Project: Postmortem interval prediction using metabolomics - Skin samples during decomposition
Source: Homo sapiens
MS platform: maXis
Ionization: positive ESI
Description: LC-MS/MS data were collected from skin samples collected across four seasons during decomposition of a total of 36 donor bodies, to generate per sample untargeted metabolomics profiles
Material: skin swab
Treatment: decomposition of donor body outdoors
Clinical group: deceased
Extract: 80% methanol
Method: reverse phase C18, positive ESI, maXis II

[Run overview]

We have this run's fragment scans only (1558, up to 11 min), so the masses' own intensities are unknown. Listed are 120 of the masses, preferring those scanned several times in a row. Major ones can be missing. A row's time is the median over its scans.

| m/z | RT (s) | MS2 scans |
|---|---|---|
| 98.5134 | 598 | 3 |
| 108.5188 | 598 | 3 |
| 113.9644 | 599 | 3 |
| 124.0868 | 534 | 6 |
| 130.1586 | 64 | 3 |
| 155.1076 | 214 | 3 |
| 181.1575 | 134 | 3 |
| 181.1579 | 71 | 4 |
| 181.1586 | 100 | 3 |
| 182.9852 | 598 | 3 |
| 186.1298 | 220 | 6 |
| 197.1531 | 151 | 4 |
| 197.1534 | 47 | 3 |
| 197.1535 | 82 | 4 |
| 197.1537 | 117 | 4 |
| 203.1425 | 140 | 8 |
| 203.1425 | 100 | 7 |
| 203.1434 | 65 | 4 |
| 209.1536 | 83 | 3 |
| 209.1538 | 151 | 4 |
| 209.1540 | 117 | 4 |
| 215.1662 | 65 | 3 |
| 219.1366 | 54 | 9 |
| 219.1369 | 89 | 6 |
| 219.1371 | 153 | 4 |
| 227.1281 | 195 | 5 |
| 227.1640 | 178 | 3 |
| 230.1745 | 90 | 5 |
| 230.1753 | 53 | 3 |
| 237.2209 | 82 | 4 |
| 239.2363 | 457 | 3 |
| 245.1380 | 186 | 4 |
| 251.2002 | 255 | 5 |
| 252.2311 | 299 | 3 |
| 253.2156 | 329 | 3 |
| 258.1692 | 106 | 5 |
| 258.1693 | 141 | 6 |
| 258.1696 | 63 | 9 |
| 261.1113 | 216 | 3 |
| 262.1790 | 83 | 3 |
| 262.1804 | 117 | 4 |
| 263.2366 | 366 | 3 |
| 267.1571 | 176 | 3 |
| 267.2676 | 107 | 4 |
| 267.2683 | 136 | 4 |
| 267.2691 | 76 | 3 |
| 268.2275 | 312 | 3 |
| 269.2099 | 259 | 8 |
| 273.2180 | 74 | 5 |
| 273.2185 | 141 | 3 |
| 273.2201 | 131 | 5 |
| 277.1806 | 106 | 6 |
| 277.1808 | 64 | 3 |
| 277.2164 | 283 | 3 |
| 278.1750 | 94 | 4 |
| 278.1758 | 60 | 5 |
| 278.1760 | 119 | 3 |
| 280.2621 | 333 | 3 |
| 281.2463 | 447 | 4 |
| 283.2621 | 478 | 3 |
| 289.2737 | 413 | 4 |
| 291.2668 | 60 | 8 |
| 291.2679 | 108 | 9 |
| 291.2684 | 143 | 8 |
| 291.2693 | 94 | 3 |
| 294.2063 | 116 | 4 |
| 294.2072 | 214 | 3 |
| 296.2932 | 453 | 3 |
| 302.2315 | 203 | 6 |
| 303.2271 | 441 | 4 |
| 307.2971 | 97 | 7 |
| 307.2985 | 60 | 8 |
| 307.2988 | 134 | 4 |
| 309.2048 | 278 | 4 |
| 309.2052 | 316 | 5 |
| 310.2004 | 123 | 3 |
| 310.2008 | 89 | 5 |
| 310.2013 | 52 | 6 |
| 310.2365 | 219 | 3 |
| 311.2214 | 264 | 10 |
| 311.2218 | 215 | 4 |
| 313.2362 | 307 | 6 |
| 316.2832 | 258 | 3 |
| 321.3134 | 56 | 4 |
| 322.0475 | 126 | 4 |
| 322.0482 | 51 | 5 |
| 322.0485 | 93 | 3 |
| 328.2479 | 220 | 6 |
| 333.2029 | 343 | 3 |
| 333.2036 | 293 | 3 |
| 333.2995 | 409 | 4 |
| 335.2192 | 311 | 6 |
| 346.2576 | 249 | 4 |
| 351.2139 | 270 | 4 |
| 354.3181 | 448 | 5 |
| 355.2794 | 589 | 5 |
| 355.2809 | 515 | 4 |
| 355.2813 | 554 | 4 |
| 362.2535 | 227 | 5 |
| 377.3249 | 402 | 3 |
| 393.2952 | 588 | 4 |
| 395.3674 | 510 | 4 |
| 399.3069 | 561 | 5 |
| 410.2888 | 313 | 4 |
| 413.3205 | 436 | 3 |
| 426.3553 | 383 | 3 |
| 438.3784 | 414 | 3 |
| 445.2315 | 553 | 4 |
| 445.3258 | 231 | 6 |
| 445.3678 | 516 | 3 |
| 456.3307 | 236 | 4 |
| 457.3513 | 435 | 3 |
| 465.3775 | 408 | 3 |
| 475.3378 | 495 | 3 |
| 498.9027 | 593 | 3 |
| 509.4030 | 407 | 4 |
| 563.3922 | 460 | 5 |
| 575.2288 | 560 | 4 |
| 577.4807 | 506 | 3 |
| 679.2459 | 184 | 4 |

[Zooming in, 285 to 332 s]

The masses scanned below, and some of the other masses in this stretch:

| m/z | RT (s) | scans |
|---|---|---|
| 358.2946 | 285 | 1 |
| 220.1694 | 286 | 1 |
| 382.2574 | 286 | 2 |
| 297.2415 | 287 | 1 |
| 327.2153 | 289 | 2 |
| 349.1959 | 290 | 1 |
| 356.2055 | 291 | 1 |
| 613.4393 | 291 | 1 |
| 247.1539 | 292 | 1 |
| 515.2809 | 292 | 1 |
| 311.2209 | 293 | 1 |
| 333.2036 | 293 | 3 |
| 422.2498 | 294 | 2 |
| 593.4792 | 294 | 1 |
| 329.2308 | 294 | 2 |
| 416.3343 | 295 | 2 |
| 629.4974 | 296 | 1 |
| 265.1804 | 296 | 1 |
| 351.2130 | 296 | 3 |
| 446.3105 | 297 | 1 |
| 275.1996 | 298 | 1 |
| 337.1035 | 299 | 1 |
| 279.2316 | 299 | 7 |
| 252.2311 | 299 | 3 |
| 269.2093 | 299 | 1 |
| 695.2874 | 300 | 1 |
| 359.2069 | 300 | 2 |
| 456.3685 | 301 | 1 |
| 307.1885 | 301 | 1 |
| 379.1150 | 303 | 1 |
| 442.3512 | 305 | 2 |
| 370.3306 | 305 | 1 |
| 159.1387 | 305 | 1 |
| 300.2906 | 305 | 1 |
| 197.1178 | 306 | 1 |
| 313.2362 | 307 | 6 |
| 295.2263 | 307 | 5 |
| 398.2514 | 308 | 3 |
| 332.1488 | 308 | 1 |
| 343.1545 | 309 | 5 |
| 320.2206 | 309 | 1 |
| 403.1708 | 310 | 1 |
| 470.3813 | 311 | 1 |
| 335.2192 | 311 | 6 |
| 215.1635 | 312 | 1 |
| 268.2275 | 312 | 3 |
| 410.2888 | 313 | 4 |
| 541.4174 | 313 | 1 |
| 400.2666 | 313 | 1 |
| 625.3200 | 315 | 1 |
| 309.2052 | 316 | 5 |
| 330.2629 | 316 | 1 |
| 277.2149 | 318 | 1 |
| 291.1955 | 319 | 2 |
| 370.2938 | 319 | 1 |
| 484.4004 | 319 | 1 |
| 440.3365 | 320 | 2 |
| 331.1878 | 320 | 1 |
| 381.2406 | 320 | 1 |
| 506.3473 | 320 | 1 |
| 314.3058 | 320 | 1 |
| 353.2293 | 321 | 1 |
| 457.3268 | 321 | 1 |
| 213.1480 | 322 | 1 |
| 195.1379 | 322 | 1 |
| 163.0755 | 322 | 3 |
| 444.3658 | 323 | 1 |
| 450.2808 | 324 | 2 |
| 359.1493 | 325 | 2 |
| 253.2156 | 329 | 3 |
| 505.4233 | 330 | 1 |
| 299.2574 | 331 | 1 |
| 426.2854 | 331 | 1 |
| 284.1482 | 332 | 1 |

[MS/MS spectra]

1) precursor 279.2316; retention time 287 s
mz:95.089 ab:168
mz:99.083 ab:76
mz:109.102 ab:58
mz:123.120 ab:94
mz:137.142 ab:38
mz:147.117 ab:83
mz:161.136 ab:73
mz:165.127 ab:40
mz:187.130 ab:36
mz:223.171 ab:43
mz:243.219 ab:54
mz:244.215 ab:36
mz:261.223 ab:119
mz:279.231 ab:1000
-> The ion is C18H31O2+.

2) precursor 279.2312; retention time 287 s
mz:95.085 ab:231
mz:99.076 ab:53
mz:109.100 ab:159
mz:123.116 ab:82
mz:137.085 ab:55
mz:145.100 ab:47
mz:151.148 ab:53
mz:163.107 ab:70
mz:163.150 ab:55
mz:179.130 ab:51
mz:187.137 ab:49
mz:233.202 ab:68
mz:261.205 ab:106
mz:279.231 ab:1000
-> Ion formula probably C18H31O2+.

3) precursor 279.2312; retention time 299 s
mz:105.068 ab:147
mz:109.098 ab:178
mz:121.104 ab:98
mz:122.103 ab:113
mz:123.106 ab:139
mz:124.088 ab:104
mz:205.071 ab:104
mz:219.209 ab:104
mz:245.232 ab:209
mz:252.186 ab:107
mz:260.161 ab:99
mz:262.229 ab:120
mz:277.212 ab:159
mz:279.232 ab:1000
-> The ion is C18H31O2+. This scan alone may not settle the call.

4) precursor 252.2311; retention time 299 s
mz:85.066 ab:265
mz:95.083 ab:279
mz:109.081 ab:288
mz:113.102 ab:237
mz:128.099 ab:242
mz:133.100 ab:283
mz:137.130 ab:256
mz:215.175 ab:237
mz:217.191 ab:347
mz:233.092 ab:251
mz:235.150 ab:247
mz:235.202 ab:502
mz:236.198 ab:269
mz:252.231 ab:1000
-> Ion formula probably C16H30NO+. This scan alone may not settle the call.

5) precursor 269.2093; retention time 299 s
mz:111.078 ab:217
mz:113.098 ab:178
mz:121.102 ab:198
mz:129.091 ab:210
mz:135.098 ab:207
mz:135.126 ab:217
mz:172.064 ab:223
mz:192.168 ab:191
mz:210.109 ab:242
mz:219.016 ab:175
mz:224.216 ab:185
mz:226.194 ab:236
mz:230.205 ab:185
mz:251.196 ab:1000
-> Ion formula probably C16H29O3+. This scan alone may not settle the call. Much of the strong signal is not assigned to this ion.

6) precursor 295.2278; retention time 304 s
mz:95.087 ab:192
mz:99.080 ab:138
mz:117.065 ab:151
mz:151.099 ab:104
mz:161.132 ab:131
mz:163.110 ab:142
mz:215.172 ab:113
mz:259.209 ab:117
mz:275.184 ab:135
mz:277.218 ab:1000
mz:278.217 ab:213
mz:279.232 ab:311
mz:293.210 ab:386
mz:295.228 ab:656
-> Ion formula probably C18H31O3+.
Assigned peaks:
  95.087: C7H11+
  99.080: C6H11O+ (C12H20O2 lost)
  161.132: C12H17+ (C6H14O3 lost)
  163.110: C11H15O+ (C7H16O2 lost)
  277.218: C18H29O2+ (H2O lost)
  295.228: C18H31O3+ (precursor)

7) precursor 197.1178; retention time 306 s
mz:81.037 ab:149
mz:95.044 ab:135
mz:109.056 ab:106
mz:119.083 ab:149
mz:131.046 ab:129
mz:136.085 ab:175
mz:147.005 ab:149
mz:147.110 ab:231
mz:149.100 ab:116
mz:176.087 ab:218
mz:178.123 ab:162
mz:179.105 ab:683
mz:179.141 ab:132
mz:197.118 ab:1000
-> The ion is C11H17O3+. This scan alone may not settle the call. Much of the strong signal is not assigned to this ion.

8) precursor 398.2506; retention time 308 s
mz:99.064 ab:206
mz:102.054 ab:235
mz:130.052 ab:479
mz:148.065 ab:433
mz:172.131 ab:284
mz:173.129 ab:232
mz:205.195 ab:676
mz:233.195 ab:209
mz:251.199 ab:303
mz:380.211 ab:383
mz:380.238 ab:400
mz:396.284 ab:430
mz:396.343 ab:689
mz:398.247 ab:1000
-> Fragments with one fitting formula: 102.054 C4H8NO2+.

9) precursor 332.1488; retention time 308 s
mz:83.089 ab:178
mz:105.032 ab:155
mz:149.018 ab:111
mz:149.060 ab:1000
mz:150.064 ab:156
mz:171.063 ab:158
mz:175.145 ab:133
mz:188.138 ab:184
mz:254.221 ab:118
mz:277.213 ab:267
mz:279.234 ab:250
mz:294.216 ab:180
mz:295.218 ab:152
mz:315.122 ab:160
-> Ion formula probably C18H22NO5+. This scan alone may not settle the call.

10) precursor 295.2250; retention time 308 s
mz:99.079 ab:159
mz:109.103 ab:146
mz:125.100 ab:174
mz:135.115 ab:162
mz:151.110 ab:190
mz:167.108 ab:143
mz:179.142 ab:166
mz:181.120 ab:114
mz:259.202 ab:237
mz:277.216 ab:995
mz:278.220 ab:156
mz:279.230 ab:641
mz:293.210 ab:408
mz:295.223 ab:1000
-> Candidate ion formulas, none certain: C18H31O3+, score 0.91. Under C18H31O3+: assigned product ions: 277.216 C18H29O2+, 179.142 C12H19O+, 167.108 C10H15O2+, 151.110 C10H15O+, 109.103 C8H13+, 99.079 C6H11O+. Neutral losses: H2O to 277.216.

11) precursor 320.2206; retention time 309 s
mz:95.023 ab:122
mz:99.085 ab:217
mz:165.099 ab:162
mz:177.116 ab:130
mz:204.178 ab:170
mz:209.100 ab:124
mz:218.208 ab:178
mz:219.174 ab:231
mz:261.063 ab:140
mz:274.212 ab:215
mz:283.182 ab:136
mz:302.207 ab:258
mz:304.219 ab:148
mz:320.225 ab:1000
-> Ion formula probably C19H30NO3+.

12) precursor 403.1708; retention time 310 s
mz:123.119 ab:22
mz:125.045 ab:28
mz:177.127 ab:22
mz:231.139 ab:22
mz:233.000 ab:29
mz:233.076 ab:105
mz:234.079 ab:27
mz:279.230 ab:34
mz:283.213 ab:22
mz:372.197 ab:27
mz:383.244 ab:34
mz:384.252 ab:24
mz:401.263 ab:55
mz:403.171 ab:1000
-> Ion formula probably C20H28NaO7+.

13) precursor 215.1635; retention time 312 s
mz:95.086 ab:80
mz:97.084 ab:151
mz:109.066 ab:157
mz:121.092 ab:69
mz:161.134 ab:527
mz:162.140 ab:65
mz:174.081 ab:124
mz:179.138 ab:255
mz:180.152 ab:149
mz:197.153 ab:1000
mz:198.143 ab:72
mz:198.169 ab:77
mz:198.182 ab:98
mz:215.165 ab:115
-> Ion formula probably C12H23O3+.
Chance of each structure for C12H22O3 [M+H]+:
  12-oxododecanoic acid, O=CCCCCCCCCCCC(=O)O 0.07
  3-(1-hydroxyoctyl)oxolan-2-one, CCCCCCCC(O)C1CCOC1=O 0.04
  other 0.89
Assigned peaks:
  95.086: C7H11+ (C5H12O3 lost)
  109.066: C7H9O+
  161.134: C12H17+ (3 H2O lost)
  197.153: C12H21O2+ (H2O lost)
  215.165: C12H23O3+ (precursor)

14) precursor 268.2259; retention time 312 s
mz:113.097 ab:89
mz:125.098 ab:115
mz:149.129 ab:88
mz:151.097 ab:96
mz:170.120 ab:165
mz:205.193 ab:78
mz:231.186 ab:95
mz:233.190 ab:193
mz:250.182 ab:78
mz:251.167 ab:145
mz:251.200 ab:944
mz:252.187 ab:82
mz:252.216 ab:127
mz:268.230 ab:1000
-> The ion is C16H30NO2+.
Assigned peaks:
  113.097: C7H13O+ (C9H17NO lost)
  205.193: C15H25+ (CH5NO2 lost)
  233.190: C16H25O+ (H2O + NH3 lost)
  251.200: C16H27O2+ (NH3 lost)
  268.230: C16H30NO2+ (precursor)

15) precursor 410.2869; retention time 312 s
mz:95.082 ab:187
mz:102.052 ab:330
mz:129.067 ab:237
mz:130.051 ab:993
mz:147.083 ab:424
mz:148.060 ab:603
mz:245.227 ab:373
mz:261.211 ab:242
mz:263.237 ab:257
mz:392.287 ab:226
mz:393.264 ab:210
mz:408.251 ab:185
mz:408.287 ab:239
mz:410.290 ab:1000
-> Ion formula probably C23H40NO5+.

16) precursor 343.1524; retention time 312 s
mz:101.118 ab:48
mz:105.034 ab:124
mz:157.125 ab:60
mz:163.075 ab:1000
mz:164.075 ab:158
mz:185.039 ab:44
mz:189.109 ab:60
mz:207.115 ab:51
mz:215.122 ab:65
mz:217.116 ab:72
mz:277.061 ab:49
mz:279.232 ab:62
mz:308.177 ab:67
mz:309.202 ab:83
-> [M+H]+ of C20H22O5; best candidate, uncertain: Di(propylene glycol) dibenzoate, CC(COCC(C)OC(=O)c1ccccc1)OC(=O)c1ccccc1.
Chance of each structure for C20H22O5 [M+H]+:
  Di(propylene glycol) dibenzoate, CC(COCC(C)OC(=O)c1ccccc1)OC(=O)c1ccccc1 0.54
  2-(2-benzoyloxypropoxy)propyl benzoate, CC(COC(=O)c1ccccc1)OCC(C)OC(=O)c1ccccc1 0.03
  3-(2-benzoyloxypropoxy)propyl benzoate, CC(COCCCOC(=O)c1ccccc1)OC(=O)c1ccccc1 0.03
  other 0.40
Assigned peaks:
  105.034: C7H5O+
  163.075: C10H11O2+ (C10H12O3 lost)
  207.115: C16H15+ (C4H8O5 lost)

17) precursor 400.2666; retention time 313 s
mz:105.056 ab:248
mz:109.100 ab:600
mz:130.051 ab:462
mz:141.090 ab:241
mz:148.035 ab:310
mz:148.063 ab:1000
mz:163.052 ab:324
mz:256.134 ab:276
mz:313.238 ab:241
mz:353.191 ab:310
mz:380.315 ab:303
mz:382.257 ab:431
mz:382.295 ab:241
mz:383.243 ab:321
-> Ion formula probably C21H38NO6+. This scan alone may not settle the call. Much of the strong signal is not assigned to this ion.

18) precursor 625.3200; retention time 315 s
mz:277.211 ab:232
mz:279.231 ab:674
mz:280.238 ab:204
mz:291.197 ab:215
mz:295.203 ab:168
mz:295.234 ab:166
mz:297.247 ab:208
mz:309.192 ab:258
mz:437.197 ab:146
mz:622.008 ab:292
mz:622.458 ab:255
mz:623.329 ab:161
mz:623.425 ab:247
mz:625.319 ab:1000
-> Ion formula probably C30H50NaO12+.
Assigned peaks:
  277.211: C16H30NaO2+
  291.197: C18H27O3+
  309.192: C14H29O7+
  437.197: C17H34NaO11+ (C13H16O lost)
  625.319: C30H50NaO12+ (precursor)

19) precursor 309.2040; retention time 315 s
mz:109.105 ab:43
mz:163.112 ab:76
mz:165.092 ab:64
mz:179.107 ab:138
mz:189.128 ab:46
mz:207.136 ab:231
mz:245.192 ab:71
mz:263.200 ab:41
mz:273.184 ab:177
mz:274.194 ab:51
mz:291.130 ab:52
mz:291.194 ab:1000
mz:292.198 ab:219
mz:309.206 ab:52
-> Ion formula probably C18H29O4+.
Assigned peaks:
  163.112: C11H15O+ (C7H14O3 lost)
  165.092: C10H13O2+ (C8H16O2 lost)
  179.107: C11H15O2+ (C7H14O2 lost)
  189.128: C13H17O+ (C5H12O3 lost)
  245.192: C17H25O+ (CH2O2 + H2O lost)
  263.200: C17H27O2+ (CH2O2 lost)
  273.184: C18H25O2+ (2 H2O lost)
  291.194: C18H27O3+ (H2O lost)
  309.206: C18H29O4+ (precursor)

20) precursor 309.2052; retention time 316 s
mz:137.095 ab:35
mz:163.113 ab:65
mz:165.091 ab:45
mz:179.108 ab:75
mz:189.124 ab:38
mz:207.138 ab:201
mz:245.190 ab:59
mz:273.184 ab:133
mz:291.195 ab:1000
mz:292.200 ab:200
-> Likely formula C18H28O4 ([M+H]+, ion C18H29O4+).
Assigned peaks:
  163.113: C11H15O+ (C7H14O3 lost)
  165.091: C10H13O2+ (C8H16O2 lost)
  179.108: C11H15O2+ (C7H14O2 lost)
  207.138: C13H19O2+ (C5H10O2 lost)
  245.190: C17H25O+ (CH2O2 + H2O lost)
  273.184: C18H25O2+ (2 H2O lost)
  291.195: C18H27O3+ (H2O lost)

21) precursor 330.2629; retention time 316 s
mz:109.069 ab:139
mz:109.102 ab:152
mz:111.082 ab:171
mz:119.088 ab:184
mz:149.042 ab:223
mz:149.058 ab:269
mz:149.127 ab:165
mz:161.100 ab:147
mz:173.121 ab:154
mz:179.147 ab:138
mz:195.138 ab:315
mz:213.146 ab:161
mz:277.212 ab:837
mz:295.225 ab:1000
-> The ion is C18H36NO4+. Much of the strong signal is not assigned to this ion.

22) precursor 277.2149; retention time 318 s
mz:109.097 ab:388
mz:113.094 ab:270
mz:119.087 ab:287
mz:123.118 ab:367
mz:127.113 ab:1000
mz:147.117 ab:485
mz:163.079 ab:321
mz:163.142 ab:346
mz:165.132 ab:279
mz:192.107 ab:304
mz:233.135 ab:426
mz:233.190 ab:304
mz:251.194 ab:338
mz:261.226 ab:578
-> Fragments with one fitting formula: 123.118 C9H15+.

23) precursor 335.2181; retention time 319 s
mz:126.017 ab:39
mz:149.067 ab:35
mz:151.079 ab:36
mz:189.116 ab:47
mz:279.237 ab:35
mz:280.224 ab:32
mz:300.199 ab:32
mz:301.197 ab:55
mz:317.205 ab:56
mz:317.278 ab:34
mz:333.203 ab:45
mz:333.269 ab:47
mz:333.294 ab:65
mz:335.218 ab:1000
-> Ion formula probably C20H31O4+. This scan alone may not settle the call.

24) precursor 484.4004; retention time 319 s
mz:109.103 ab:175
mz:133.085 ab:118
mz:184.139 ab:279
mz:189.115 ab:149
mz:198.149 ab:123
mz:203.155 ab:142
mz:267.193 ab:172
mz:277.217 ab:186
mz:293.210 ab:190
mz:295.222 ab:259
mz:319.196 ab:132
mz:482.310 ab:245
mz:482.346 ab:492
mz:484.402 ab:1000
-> Ion formula probably C28H54NO5+. This scan alone may not settle the call.

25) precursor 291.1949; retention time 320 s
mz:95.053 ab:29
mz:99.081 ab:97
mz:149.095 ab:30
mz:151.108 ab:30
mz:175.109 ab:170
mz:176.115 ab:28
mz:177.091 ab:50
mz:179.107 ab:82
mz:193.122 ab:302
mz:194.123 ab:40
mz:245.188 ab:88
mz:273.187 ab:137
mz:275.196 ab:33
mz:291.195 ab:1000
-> Appears at about the same time as scan 20, and together they fit one molecule, C18H28O4, as [M+H]+ there and [M+H-H2O]+ here. The ion is then C18H27O3+.
Assigned peaks:
  99.081: C6H11O+ (C12H16O2 lost)
  149.095: C10H13O+ (C8H14O2 lost)
  177.091: C11H13O2+ (C7H14O lost)
  179.107: C11H15O2+ (C7H12O lost)
  193.122: C12H17O2+ (C6H10O lost)
  245.188: C17H25O+ (CH2O2 lost)
  273.187: C18H25O2+ (H2O lost)
  291.195: C18H27O3+ (precursor)

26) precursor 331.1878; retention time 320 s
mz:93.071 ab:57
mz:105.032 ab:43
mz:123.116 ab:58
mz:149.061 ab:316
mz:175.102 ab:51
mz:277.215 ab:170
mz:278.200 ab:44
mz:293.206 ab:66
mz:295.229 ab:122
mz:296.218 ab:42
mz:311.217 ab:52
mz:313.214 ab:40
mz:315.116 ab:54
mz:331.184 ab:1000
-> Elutes with scan 20, and together they fit one molecule, C18H28O4, as [M+H]+ there and [M+Na]+ here. From this scan alone: Fragments with one fitting formula: 93.071 C7H9+.

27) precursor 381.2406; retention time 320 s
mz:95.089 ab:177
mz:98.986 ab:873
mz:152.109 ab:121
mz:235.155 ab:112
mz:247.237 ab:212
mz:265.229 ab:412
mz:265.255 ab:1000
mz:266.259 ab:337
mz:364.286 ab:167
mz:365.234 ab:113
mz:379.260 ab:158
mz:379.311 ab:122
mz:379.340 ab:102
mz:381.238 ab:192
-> Fragments with one fitting formula: 152.109 C9H14NO+.

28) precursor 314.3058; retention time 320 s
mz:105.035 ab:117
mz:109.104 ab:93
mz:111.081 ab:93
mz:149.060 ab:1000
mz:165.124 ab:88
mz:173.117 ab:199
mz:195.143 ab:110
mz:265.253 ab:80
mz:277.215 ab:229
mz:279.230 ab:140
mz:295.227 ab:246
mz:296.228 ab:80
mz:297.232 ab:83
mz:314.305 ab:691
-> Ion formula probably C19H40NO2+. This scan alone may not settle the call.

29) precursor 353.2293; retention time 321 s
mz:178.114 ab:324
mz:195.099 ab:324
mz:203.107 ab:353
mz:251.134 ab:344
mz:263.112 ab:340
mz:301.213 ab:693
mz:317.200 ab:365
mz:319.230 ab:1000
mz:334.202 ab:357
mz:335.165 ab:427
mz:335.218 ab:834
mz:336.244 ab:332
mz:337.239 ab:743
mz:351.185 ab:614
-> Ion formula probably C20H33O5+. This scan alone may not settle the call. Much of the strong signal is not assigned to this ion.

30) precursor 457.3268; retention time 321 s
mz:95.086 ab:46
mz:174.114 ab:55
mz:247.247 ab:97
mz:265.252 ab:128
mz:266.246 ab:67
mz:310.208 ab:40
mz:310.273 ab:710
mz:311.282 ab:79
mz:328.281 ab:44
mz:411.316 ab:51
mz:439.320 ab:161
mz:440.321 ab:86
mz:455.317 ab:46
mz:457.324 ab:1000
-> Neutral losses: H2O to 439.320.

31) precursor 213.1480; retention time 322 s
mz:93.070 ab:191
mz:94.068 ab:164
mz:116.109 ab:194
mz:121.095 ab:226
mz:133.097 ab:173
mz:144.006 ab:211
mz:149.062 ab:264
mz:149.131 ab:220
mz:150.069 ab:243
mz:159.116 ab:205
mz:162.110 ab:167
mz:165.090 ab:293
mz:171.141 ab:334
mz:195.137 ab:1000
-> Ion formula probably C12H21O3+. Much of the strong signal is not assigned to this ion.

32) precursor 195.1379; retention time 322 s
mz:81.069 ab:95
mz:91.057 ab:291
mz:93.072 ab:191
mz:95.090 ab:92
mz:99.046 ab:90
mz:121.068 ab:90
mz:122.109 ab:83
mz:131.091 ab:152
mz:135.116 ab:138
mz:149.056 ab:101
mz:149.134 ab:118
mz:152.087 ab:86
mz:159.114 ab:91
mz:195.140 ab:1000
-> The ion is C12H19O2+.

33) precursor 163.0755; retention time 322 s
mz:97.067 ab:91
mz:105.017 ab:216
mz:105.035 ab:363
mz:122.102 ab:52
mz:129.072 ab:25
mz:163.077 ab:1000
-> The ion is C10H11O2+. This scan alone may not settle the call.
Chance of each structure:
  Benzoylacetone, CC(=O)CC(=O)c1ccccc1 as [M+H]+ 0.21
  Allyl benzoate, C=CCOC(=O)c1ccccc1 as [M+H]+ 0.09
  3-hydroxypropyl benzoate, O=C(OCCCO)c1ccccc1 as [M+H-H2O]+ 0.08
  other 0.62
Assigned peaks:
  105.035: C7H5O+ (C3H6O lost)
  163.077: C10H11O2+ (precursor)

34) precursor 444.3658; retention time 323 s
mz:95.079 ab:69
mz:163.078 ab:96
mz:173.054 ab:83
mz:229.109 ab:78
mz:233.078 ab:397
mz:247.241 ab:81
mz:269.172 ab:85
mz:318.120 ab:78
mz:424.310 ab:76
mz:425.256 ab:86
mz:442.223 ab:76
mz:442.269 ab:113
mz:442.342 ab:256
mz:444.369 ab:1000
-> Fragments with one fitting formula: 173.054 C6H9N2O4+.

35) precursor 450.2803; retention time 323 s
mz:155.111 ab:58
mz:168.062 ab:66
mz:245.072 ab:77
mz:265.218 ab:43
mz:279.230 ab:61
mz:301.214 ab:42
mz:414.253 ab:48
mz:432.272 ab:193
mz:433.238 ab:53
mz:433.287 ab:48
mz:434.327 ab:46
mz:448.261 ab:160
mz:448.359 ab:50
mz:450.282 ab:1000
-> Neutral losses: H2O to 432.272.

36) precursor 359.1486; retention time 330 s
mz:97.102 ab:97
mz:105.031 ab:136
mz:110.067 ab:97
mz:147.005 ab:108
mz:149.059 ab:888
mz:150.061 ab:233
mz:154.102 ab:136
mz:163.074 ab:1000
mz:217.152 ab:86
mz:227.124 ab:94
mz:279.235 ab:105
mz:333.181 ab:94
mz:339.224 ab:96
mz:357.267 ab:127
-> Likely formula C20H22O6 ([M+H]+, ion C20H23O6+).
Chance of each structure for C20H22O6 [M+H]+:
  Triethylene glycol dibenzoate, O=C(OCCOCCOCCOC(=O)c1ccccc1)c1ccccc1 0.26
  other 0.74
Assigned peaks:
  97.102: C7H13+
  149.059: C9H9O2+
  163.074: C10H11O2+ (C10H12O4 lost)

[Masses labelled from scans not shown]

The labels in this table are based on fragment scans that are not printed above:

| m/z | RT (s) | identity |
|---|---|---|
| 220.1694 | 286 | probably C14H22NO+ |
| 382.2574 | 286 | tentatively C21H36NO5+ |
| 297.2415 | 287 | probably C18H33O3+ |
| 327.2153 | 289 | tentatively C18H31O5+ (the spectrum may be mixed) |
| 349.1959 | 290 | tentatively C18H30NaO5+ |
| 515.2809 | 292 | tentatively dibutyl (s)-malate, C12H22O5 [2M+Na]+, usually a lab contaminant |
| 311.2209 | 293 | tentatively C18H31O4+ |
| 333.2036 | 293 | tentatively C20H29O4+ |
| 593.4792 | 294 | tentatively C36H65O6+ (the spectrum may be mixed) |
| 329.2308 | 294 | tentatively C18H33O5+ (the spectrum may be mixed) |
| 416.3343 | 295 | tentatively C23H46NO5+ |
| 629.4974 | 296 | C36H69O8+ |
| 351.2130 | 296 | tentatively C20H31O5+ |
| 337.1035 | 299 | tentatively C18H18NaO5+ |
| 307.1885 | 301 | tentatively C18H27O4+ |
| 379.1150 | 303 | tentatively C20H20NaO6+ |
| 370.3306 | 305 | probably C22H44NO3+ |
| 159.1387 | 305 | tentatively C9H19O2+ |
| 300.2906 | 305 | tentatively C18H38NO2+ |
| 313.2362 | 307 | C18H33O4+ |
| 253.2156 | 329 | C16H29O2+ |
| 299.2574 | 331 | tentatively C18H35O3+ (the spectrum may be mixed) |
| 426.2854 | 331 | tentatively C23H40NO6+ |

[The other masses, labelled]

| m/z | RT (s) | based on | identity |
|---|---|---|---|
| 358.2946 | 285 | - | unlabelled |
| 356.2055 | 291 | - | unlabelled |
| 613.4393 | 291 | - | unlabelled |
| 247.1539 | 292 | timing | probably [M+H]+ of the molecule that gives 515.2809 (tentatively dibutyl (s)-malate), usually a lab contaminant |
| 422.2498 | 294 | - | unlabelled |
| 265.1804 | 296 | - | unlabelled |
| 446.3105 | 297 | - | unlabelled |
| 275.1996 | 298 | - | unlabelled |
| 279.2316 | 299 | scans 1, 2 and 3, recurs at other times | probably C18H31O2+ (perhaps background, or a peak's tail) |
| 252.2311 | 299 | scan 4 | tentatively C16H30NO+ |
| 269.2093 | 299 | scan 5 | tentatively C16H29O3+ (the spectrum may be mixed) |
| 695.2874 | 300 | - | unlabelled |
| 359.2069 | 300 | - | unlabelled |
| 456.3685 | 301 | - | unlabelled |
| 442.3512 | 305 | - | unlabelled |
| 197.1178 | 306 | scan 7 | probably C11H17O3+ (the spectrum may be mixed) |
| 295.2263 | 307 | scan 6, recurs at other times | tentatively C18H31O3+ (perhaps background, or a peak's tail) |
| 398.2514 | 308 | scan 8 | unlabelled |
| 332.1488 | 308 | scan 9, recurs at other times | tentatively C18H22NO5+ (perhaps background, or a peak's tail) |
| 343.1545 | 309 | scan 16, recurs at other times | tentatively Di(propylene glycol) dibenzoate, C20H22O5 [M+H]+, usually a lab contaminant (perhaps background, or a peak's tail) |
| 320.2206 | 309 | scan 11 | tentatively C19H30NO3+ |
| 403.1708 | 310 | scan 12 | tentatively C20H28NaO7+ |
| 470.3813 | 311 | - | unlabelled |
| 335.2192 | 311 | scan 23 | tentatively C20H31O4+ |
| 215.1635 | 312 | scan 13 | tentatively C12H23O3+ |
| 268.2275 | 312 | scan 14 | C16H30NO2+ |
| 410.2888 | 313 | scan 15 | tentatively C23H40NO5+ |
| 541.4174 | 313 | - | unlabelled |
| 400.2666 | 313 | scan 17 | tentatively C21H38NO6+ (the spectrum may be mixed) |
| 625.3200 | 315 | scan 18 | tentatively C30H50NaO12+ |
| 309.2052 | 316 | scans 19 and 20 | probably C18H28O4 [M+H]+ |
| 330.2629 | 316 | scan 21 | probably C18H36NO4+ (the spectrum may be mixed) |
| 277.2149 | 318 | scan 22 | unlabelled |
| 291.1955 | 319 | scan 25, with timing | probably [M+H-H2O]+ of the molecule that gives 309.2052 (C18H28O4) |
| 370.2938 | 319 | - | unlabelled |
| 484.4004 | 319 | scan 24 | tentatively C28H54NO5+ |
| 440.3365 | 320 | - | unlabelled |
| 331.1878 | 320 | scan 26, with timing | probably [M+Na]+ of the molecule that gives 309.2052 (C18H28O4) |
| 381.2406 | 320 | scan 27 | unlabelled |
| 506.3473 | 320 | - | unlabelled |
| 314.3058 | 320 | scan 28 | tentatively C19H40NO2+ |
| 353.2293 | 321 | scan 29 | tentatively C20H33O5+ (the spectrum may be mixed) |
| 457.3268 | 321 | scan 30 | unlabelled |
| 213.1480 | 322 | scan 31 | tentatively C12H21O3+ (the spectrum may be mixed) |
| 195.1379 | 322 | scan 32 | probably C12H19O2+ |
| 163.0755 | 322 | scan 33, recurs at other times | probably C10H11O2+ (perhaps background, or a peak's tail) |
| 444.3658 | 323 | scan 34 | unlabelled |
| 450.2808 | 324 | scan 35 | unlabelled |
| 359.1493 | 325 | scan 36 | probably C20H22O6 [M+H]+ |
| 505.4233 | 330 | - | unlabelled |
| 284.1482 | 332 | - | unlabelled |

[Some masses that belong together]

- At 292 s, 2 masses probably come from one molecule, tentatively dibutyl (s)-malate (C12H22O5), usually a lab contaminant: 515.2809 [2M+Na]+ and 247.1539 [M+H]+.
- At 316 s, 3 masses probably come from one molecule, C18H28O4: 309.2052 [M+H]+, 331.1878 [M+Na]+ and 291.1955 [M+H-H2O]+.